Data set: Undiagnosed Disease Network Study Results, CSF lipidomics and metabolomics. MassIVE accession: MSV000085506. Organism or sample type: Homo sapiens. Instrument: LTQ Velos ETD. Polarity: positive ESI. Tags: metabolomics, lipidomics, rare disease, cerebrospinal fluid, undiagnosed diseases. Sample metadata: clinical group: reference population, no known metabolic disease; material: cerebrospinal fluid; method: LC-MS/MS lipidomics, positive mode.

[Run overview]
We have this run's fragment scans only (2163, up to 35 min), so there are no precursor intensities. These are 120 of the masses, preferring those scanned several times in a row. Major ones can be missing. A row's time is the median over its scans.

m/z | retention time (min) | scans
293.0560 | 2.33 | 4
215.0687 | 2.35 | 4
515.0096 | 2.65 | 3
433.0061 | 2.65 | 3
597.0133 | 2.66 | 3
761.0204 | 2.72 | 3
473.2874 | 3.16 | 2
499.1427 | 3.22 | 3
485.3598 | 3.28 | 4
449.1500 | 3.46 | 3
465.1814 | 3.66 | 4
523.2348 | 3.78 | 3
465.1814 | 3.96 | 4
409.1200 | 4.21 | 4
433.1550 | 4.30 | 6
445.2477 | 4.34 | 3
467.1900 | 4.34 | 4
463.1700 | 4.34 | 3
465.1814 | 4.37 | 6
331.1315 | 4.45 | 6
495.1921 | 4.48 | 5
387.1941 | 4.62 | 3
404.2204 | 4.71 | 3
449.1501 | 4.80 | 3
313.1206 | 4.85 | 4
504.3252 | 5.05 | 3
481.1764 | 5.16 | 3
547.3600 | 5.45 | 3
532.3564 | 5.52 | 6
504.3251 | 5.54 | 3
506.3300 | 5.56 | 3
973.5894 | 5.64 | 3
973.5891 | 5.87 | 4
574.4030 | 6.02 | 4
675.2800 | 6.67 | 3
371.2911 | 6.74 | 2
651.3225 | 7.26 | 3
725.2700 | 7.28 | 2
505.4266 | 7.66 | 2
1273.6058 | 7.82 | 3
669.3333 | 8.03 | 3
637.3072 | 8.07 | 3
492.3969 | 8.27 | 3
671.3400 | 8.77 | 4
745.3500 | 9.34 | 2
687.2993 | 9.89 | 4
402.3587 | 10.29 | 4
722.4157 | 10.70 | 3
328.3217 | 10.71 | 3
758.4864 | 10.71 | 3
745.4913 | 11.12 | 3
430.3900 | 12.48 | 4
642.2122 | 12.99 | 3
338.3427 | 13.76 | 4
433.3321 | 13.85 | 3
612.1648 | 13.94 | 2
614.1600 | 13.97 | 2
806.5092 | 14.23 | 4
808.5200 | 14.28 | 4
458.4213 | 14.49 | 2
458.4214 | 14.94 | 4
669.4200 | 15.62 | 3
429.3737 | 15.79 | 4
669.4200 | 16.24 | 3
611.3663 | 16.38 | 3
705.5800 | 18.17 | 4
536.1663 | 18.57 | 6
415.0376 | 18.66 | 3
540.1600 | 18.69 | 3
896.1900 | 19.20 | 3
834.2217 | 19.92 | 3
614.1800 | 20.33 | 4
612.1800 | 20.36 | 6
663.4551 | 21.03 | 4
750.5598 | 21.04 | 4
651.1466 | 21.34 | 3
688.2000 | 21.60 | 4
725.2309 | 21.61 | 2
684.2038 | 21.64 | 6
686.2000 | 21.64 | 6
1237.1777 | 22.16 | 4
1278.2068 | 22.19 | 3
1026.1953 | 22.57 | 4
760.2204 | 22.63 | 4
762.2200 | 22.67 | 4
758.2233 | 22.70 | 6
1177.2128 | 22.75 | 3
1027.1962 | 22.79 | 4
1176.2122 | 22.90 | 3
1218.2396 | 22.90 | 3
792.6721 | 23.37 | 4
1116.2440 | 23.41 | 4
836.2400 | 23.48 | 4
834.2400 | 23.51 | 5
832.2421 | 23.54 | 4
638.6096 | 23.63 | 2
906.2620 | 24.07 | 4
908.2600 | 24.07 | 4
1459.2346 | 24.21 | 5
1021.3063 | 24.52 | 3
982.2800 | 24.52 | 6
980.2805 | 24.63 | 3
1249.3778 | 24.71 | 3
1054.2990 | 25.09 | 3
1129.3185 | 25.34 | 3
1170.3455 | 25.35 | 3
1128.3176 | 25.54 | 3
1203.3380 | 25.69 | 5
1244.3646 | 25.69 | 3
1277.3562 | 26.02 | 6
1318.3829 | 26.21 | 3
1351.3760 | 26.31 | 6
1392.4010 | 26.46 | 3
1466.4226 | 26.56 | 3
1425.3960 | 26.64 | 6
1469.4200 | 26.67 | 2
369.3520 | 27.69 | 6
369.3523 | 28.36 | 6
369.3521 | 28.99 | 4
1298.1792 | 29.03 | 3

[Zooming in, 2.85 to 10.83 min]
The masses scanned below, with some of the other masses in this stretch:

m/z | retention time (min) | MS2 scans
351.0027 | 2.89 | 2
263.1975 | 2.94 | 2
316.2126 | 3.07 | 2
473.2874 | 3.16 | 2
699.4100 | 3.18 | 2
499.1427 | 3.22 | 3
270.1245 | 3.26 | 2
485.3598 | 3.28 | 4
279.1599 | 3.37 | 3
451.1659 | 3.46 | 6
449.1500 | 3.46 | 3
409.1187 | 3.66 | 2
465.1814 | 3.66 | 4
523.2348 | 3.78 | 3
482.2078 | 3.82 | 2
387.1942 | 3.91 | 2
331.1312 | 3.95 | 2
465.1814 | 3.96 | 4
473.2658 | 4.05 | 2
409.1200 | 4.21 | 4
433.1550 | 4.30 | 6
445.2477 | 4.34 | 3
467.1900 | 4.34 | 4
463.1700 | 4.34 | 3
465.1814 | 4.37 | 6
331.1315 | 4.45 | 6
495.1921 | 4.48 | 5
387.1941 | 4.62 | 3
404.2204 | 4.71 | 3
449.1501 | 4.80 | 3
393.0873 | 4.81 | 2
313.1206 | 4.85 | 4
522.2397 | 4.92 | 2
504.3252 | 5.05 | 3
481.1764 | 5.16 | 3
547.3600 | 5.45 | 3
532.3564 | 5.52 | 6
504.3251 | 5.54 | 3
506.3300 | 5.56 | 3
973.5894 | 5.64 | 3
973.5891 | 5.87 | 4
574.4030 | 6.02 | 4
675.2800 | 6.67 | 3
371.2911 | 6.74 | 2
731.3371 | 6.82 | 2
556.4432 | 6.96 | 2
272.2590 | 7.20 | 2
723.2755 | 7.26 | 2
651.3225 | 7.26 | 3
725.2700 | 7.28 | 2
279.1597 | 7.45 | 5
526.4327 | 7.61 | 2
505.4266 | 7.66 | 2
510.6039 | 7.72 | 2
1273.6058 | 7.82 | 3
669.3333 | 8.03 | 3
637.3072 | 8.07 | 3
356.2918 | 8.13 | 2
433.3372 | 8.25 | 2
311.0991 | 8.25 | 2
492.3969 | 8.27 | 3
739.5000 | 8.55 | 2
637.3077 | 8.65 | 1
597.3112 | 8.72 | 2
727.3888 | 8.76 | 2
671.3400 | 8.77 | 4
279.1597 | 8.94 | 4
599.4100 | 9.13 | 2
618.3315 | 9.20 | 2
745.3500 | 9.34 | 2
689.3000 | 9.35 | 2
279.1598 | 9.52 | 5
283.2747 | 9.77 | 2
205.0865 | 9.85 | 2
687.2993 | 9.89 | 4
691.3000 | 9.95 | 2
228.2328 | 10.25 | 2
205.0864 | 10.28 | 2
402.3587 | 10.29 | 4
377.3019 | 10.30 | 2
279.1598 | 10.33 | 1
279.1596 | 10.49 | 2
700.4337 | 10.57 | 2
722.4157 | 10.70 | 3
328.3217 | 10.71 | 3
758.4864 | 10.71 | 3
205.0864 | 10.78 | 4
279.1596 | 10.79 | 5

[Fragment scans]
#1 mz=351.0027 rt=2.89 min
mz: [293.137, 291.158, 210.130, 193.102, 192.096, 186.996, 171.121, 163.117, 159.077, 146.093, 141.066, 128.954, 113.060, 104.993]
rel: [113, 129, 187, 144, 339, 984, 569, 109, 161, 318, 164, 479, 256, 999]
Probably not a sample metabolite as such: salt cluster ion, C8H12O8Na5+. This scan alone may not settle the call. Confidence 0.95.

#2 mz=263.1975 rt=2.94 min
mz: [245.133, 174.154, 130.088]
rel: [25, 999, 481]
Best ion formula, uncertain: C12H27N2O4+. Much of the strong signal is not assigned to this ion.

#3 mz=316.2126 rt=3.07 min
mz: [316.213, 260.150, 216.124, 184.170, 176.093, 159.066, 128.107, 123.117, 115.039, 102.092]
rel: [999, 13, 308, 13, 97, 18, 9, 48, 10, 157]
[M+H]+ of C16H29NO5; best candidate, uncertain: COC(=O)CCC(=O)OCCN1C(C)(C)CC(O)CC1(C)C. Confidence 0.63.
Assigned peaks: 102.092 = C5H12NO+; 123.117 = C9H15+ loss of C7H15NO5; 159.066 = C7H11O4+ loss of C9H19NO; 176.093 = C7H14NO4+ loss of C9H16O; 184.170 = C11H22NO+ loss of C5H8O4; 216.124 = C10H18NO4+ loss of C6H12O; 260.150 = C12H22NO5+ loss of C4H8; 316.213 = C16H30NO5+ (precursor)
Structure candidates for C16H29NO5 [M+H]+, most likely first: 0.63 COC(=O)CCC(=O)OCCN1C(C)(C)CC(O)CC1(C)C; 0.06 C=C(CC(=O)OC)OOCCN1C(C)(C)CC(O)CC1(C)C; 0.03 COC(=O)CCC(=O)OCCN1C(C)(C)CCC(O)C1(C)C; 0.28 none of these

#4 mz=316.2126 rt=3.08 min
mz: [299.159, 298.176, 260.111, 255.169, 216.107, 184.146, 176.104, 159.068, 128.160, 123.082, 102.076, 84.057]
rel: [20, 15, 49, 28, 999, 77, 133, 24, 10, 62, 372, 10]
Composition C16H30NO5+; not identified further. This scan alone may not settle the call.

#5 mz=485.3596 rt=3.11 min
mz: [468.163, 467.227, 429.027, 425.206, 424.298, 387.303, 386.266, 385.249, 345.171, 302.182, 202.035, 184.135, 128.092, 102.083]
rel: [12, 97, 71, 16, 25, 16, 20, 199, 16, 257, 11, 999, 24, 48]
Composition C26H49N2O6+; not identified further. This scan alone may not settle the call. Much of the strong signal is not assigned to this ion.

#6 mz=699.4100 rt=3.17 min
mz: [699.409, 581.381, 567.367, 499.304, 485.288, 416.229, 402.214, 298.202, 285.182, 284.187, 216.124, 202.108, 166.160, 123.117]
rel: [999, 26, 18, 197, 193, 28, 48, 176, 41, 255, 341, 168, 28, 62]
Small ions: 166.160 C11H20N+, 123.117 C9H15+.

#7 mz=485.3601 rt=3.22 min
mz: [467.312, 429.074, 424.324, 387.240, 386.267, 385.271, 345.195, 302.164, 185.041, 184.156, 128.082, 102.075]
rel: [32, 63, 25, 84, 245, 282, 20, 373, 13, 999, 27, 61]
Composition C26H49N2O6+; not identified further. This scan alone may not settle the call.

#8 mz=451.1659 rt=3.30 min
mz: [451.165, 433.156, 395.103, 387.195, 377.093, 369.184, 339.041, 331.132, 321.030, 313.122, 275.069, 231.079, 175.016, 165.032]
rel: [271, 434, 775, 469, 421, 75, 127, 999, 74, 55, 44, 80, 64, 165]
Precursor loses H2O to 433.156, C4H8 to 395.103. Formula candidates: C19H33O8P2+, score 0.47.

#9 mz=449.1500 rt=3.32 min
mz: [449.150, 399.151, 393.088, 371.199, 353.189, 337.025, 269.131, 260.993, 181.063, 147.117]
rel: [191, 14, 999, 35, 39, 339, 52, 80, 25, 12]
Precursor loses C4H8 to 393.088. Formula candidates: C19H31O8P2+, score 0.29; C24H27NaO5P+, score 0.12.

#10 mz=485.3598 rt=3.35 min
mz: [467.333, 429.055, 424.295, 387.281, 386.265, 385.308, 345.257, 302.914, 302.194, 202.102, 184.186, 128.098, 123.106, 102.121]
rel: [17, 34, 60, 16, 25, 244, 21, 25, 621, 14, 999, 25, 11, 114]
Composition C26H49N2O6+; not identified further. This scan alone may not settle the call.

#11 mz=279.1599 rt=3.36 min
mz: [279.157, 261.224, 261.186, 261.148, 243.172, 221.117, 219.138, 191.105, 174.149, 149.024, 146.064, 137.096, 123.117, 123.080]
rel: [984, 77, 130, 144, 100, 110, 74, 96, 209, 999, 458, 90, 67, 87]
Ion C16H23O4+, likely [M+H]+ of C16H22O4; structure open. Confidence 0.78. Class: Benzene and substituted derivatives.
Assigned peaks: 123.080 = C8H11O+ loss of C8H12O3; 123.117 = C9H15+ loss of C7H8O4; 137.096 = C9H13O+ loss of C7H10O3; 149.024 = C8H5O3+ loss of C8H18O; 219.138 = C14H19O2+ loss of C2H4O2; 221.117 = C13H17O3+ loss of C3H6O; 261.148 = C16H21O3+ loss of H2O; 279.157 = C16H23O4+ (precursor)

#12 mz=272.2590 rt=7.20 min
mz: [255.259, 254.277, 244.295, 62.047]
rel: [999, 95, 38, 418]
Composition C16H34NO2+; not identified further. This scan alone may not settle the call. Much of the strong signal is not assigned to this ion.

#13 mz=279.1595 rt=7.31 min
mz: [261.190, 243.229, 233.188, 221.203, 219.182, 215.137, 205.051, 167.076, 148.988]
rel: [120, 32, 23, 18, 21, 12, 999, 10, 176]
Composition C16H23O4+; not identified further. This scan alone may not settle the call. Much of the strong signal is not assigned to this ion.

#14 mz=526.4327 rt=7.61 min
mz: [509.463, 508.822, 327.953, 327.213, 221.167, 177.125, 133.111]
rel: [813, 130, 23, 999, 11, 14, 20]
Composition C27H60NO8+; not identified further. This scan alone may not settle the call. Much of the strong signal is not assigned to this ion.

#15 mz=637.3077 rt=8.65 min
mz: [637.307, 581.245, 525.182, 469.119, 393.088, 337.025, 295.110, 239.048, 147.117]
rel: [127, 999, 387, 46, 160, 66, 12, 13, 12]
Precursor loses C4H8 to 581.245. Formula candidates: C29H49O15+, score 0.88. The first would be C29H48O15 as [M+H]+. Assuming C29H49O15+: fragment formulas: 581.245 C25H41O15+, 525.182 C21H33O15+, 469.119 C17H25O15+, 393.088 C11H21O15+.

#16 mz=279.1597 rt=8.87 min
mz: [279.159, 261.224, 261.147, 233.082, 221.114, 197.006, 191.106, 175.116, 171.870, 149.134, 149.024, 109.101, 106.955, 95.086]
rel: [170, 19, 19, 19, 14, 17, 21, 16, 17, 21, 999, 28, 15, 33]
Ion C16H23O4+, likely [M+H]+ of C16H22O4; structure open. Confidence 0.88. Class: Benzene and substituted derivatives. This scan alone may not settle the call.
Assigned peaks: 149.024 = C8H5O3+ loss of C8H18O; 279.159 = C16H23O4+ (precursor)
Structure candidates for C16H22O4 [M+H]+, most likely first: 0.19 Diisobutyl phthalate, CC(C)COC(=O)c1ccccc1C(=O)OCC(C)C; 0.05 Dibutyl phthalate, CCCCOC(=O)c1ccccc1C(=O)OCCCC; 0.05 Octyl hydrogen phthalate, CCCCCCCCOC(=O)c1ccccc1C(=O)O; 0.71 none of these

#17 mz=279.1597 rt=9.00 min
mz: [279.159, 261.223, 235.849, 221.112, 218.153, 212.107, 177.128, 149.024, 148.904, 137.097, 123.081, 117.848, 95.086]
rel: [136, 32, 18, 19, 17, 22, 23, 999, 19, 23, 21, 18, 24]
[M+H]+ of C16H22O4; a weak lead is Dibutyl phthalate, CCCCOC(=O)c1ccccc1C(=O)OCCCC or something close to it. Confidence 0.51. Class: Benzene and substituted derivatives.
Assigned peaks: 149.024 = C8H5O3+ loss of C8H18O; 279.159 = C16H23O4+ (precursor)

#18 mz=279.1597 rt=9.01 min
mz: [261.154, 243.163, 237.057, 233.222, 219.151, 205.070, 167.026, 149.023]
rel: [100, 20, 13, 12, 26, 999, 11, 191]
Ion C16H23O4+, likely [M+H]+ of C16H22O4; structure open. Much of the strong signal is not assigned to this ion.

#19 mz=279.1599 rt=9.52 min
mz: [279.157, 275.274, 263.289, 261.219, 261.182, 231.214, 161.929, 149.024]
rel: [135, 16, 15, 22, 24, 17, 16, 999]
[M+H]+ of C16H22O4; a weak lead is Dibutyl phthalate, CCCCOC(=O)c1ccccc1C(=O)OCCCC or something close to it. Confidence 0.51. Class: Benzene and substituted derivatives.
Assigned peaks: 149.024 = C8H5O3+ loss of C8H18O; 279.157 = C16H23O4+ (precursor)

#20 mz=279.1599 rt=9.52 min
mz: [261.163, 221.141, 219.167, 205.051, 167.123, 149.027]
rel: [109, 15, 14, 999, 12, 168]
Composition C16H23O4+; not identified further. This scan alone may not settle the call. Much of the strong signal is not assigned to this ion.

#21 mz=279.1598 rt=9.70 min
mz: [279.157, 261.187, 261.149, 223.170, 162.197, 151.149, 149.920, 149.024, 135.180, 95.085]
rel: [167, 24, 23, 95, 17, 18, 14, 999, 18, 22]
[M+H]+ of C16H22O4; a weak lead is Dibutyl phthalate, CCCCOC(=O)c1ccccc1C(=O)OCCCC or something close to it. Confidence 0.51. Class: Benzene and substituted derivatives.
Assigned peaks: 149.024 = C8H5O3+ loss of C8H18O; 223.170 = C14H23O2+ loss of C2O2; 279.157 = C16H23O4+ (precursor)

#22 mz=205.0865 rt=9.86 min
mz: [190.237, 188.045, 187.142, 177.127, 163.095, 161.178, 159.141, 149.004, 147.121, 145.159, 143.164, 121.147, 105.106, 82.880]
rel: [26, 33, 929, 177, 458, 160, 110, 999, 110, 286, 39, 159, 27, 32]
Best ion formula, uncertain: C12H13O3+. This scan alone may not settle the call. Much of the strong signal is not assigned to this ion.

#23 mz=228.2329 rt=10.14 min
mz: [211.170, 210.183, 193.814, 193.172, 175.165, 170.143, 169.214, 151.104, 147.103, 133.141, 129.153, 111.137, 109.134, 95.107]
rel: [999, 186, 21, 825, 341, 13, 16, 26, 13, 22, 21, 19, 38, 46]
Best ion formula, uncertain: C14H30NO+. This scan alone may not settle the call. Much of the strong signal is not assigned to this ion.

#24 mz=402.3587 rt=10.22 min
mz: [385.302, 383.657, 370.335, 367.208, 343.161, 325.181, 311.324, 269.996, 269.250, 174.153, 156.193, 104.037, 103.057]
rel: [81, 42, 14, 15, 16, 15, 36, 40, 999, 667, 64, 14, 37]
Composition C23H48NO4+; not identified further. This scan alone may not settle the call.

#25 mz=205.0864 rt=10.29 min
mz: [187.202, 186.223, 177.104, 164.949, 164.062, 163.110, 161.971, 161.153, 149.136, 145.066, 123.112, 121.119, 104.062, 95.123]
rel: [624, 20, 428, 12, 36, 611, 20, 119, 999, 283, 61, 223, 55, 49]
Best ion formula, uncertain: C12H13O3+. This scan alone may not settle the call. Much of the strong signal is not assigned to this ion.

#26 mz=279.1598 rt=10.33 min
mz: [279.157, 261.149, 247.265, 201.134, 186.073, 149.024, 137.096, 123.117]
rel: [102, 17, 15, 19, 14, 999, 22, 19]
[M+H]+ of C16H22O4; a weak lead is Dibutyl phthalate, CCCCOC(=O)c1ccccc1C(=O)OCCCC or something close to it. Confidence 0.52. Class: Benzene and substituted derivatives.
Assigned peaks: 149.024 = C8H5O3+ loss of C8H18O; 279.157 = C16H23O4+ (precursor)

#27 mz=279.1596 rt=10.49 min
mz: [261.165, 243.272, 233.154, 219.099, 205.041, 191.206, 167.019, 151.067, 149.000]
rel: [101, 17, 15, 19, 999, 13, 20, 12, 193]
Composition C16H23O4+; not identified further. This scan alone may not settle the call. Much of the strong signal is not assigned to this ion.

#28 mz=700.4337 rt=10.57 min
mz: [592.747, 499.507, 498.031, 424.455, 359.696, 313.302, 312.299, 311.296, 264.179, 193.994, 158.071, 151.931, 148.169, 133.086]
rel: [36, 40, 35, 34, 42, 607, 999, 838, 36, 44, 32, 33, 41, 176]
Best ion formula, uncertain: C42H58N3O6+. Another ion of the same compound would help confirm this.

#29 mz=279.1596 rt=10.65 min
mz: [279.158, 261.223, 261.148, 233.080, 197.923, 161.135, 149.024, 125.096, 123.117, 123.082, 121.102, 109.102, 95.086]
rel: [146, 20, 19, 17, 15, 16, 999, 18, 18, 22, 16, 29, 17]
[M+H]+ of C16H22O4; a weak lead is Dibutyl phthalate, CCCCOC(=O)c1ccccc1C(=O)OCCCC or something close to it. Confidence 0.52. Class: Benzene and substituted derivatives.
Assigned peaks: 149.024 = C8H5O3+ loss of C8H18O; 279.158 = C16H23O4+ (precursor)

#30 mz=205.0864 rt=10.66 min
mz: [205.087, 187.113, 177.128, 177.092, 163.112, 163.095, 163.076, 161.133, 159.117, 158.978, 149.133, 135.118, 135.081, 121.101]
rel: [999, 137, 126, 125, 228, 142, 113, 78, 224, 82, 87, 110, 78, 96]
Best ion formula, uncertain: C12H13O3+. This scan alone may not settle the call.

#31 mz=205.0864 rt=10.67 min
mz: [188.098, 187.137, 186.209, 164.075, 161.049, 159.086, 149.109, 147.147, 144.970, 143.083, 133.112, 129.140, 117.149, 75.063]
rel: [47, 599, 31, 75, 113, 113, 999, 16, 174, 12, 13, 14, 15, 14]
Best ion formula, uncertain: C12H13O3+. This scan alone may not settle the call. Much of the strong signal is not assigned to this ion.

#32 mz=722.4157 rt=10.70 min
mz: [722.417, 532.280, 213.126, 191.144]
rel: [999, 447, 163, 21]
[M+Na]+ of C42H57N3O6; best candidate, uncertain: Antioxidant TH-1790, Cc1cc(C(C)(C)C)c(O)c(C)c1Cn1c(=O)n(Cc2c(C)cc(C(C)(C)C)c(O)c2C)c(=O)n(Cc2c(C)cc(C(C)(C)C)c(O)c2C)c1=O. Confidence 0.57. Class: Benzene and substituted derivatives.
Assigned peaks: 191.144 = C13H19O+; 213.126 = C13H18NaO+; 722.417 = C42H57N3NaO6+ (precursor)
Structure candidates for C42H57N3O6 [M+Na]+, most likely first: 0.57 Antioxidant TH-1790, Cc1cc(C(C)(C)C)c(O)c(C)c1Cn1c(=O)n(Cc2c(C)cc(C(C)(C)C)c(O)c2C)c(=O)n(Cc2c(C)cc(C(C)(C)C)c(O)c2C)c1=O; 0.04 CCc1cc(Cn2c(=O)n(Cc3cc(CC)c(O)c(C(C)(C)C)c3)c(=O)n(Cc3cc(CC)c(O)c(C(C)(C)C)c3)c2=O)cc(C(C)(C)C)c1O; 0.04 CC(C)c1cc(Cn2c(=O)n(Cc3cc(C(C)C)c(O)c(C(C)C)c3)c(=O)n(Cc3cc(C(C)C)c(O)c(C(C)C)c3)c2=O)cc(C(C)C)c1O; 0.35 none of these

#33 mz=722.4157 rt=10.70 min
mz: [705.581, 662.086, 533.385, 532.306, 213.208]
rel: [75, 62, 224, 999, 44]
[M+Na]+ of C42H57N3O6; best candidate, uncertain: Antioxidant TH-1790, Cc1cc(C(C)(C)C)c(O)c(C)c1Cn1c(=O)n(Cc2c(C)cc(C(C)(C)C)c(O)c2C)c(=O)n(Cc2c(C)cc(C(C)(C)C)c(O)c2C)c1=O. Confidence 0.53. Class: Benzene and substituted derivatives. This scan alone may not settle the call.
Assigned peaks: 533.385 = C32H53O6+ loss of C10H4N3Na
Structure candidates for C42H57N3O6 [M+Na]+, most likely first: 0.53 Antioxidant TH-1790, Cc1cc(C(C)(C)C)c(O)c(C)c1Cn1c(=O)n(Cc2c(C)cc(C(C)(C)C)c(O)c2C)c(=O)n(Cc2c(C)cc(C(C)(C)C)c(O)c2C)c1=O; 0.03 CCc1cc(Cn2c(=O)n(Cc3cc(CC)c(O)c(C(C)(C)C)c3)c(=O)n(Cc3cc(CC)c(O)c(C(C)(C)C)c3)c2=O)cc(C(C)(C)C)c1O; 0.03 CC(C)c1cc(Cn2c(=O)n(Cc3cc(C(C)C)c(O)c(C(C)C)c3)c(=O)n(Cc3cc(C(C)C)c(O)c(C(C)C)c3)c2=O)cc(C(C)C)c1O; 0.41 none of these

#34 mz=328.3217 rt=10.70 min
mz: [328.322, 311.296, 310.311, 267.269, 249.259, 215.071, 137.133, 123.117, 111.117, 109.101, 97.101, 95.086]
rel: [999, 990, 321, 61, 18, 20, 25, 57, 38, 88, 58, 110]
Likely NAE 18:0, CCCCCCCCCCCCCCCCCC(=O)NCCO or a close isomer (C20H41NO2, [M+H]+). Confidence 0.70. Class: Organonitrogen compounds.
Assigned peaks: 95.086 = C7H11+; 97.101 = C7H13+; 109.101 = C8H13+; 123.117 = C9H15+; 267.269 = C18H35O+ loss of C2H7NO; 310.311 = C20H40NO+ loss of H2O; 311.296 = C20H39O2+ loss of NH3; 328.322 = C20H42NO2+ (precursor)

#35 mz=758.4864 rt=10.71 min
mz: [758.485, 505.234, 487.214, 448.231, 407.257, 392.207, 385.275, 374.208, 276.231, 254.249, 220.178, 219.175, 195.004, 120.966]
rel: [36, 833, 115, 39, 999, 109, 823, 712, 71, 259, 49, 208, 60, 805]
Best ion formula, uncertain: C44H64N5O6+. Another ion of the same compound would help confirm this. Confidence 0.56.
Assigned peaks: 219.175 = C15H23O+; 254.249 = C16H32NO+; 374.208 = C20H28N3O4+; 385.275 = C25H37O3+; 392.207 = C21H30NO6+; 487.214 = C30H31O6+; 505.234 = C29H33N2O6+; 758.485 = C44H64N5O6+ (precursor)

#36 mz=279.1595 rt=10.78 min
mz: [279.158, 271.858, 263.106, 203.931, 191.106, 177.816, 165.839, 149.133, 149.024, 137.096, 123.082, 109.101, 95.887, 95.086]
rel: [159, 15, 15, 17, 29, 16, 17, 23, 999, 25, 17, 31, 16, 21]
[M+H]+ of C16H22O4; a weak lead is Dibutyl phthalate, CCCCOC(=O)c1ccccc1C(=O)OCCCC or something close to it. Confidence 0.51. Class: Benzene and substituted derivatives.
Assigned peaks: 149.024 = C8H5O3+ loss of C8H18O; 279.158 = C16H23O4+ (precursor)

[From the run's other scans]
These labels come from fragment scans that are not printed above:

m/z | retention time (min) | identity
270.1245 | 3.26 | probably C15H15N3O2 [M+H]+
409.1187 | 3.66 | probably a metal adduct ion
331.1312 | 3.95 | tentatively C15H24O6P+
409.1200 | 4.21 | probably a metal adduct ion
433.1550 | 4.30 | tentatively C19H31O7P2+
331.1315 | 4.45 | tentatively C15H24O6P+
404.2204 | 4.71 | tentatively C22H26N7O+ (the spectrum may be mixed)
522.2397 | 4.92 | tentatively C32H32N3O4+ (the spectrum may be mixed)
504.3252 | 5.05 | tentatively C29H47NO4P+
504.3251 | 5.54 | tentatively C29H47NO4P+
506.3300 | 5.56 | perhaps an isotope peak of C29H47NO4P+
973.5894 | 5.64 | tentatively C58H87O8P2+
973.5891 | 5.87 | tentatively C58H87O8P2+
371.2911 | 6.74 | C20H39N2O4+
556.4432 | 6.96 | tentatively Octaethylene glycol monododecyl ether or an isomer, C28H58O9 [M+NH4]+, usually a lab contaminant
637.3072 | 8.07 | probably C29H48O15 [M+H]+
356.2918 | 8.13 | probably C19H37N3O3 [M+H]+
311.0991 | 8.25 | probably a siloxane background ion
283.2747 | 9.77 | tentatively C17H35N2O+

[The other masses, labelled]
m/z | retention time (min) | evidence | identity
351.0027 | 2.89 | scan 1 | probably a salt cluster ion
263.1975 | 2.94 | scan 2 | tentatively C12H27N2O4+ (the spectrum may be mixed)
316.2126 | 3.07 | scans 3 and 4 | tentatively COC(=O)CCC(=O)OCCN1C(C)(C)CC(O)CC1(C)C, C16H29NO5 [M+H]+, usually a lab contaminant
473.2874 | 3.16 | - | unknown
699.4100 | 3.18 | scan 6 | unknown
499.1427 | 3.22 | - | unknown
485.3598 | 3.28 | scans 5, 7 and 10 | probably C26H49N2O6+ (the spectrum may be mixed)
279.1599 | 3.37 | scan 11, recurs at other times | probably C16H22O4 [M+H]+ (perhaps background, or a peak's tail)
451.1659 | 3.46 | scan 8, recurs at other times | unknown (perhaps background, or a peak's tail)
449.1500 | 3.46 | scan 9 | unknown
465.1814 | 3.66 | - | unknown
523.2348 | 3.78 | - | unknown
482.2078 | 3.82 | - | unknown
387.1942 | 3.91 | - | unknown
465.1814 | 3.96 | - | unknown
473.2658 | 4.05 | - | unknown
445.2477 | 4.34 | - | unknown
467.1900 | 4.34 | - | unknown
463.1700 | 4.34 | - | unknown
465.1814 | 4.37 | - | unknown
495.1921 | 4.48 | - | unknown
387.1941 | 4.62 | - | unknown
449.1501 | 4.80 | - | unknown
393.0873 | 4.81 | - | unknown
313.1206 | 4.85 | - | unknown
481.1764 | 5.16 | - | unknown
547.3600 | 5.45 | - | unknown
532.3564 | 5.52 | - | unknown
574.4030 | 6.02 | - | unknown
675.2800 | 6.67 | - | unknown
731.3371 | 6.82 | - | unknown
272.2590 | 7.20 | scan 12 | probably C16H34NO2+ (the spectrum may be mixed)
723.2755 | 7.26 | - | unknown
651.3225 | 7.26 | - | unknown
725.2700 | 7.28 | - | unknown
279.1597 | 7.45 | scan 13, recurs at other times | probably C16H23O4+ (the spectrum may be mixed) (perhaps background, or a peak's tail)
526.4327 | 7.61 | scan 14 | probably C27H60NO8+ (the spectrum may be mixed)
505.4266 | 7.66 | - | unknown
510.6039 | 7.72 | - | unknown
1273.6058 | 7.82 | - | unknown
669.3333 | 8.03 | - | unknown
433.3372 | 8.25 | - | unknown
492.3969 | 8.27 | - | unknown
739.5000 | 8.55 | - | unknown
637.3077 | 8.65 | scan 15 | unknown
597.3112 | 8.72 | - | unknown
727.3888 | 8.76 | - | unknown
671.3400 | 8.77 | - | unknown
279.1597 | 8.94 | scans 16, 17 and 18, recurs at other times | tentatively Dibutyl phthalate or an isomer, C16H22O4 [M+H]+, usually a lab contaminant (perhaps background, or a peak's tail)
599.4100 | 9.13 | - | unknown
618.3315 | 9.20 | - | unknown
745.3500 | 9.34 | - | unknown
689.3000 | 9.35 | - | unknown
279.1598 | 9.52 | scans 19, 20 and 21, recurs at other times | tentatively Dibutyl phthalate or an isomer, C16H22O4 [M+H]+, usually a lab contaminant (perhaps background, or a peak's tail)
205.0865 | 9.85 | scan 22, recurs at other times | tentatively C12H13O3+ (the spectrum may be mixed) (perhaps background, or a peak's tail)
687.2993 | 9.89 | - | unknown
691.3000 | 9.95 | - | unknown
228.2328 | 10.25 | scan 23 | tentatively C14H30NO+ (the spectrum may be mixed)
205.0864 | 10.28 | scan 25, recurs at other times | tentatively C12H13O3+ (the spectrum may be mixed) (perhaps background, or a peak's tail)
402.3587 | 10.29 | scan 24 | probably C23H48NO4+
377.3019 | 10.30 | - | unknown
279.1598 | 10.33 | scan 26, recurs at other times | tentatively Dibutyl phthalate or an isomer, C16H22O4 [M+H]+, usually a lab contaminant (perhaps background, or a peak's tail)
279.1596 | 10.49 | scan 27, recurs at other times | probably C16H23O4+ (the spectrum may be mixed) (perhaps background, or a peak's tail)
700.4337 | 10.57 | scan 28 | tentatively C42H58N3O6+
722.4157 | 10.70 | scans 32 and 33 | tentatively Antioxidant TH-1790, C42H57N3O6 [M+Na]+, usually a lab contaminant
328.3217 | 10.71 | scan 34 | likely NAE 18:0 or an isomer, C20H41NO2 [M+H]+
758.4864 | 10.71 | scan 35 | tentatively C44H64N5O6+
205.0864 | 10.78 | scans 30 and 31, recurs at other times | tentatively C12H13O3+ (perhaps background, or a peak's tail)
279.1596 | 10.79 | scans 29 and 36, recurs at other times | tentatively Dibutyl phthalate or an isomer, C16H22O4 [M+H]+, usually a lab contaminant (perhaps background, or a peak's tail)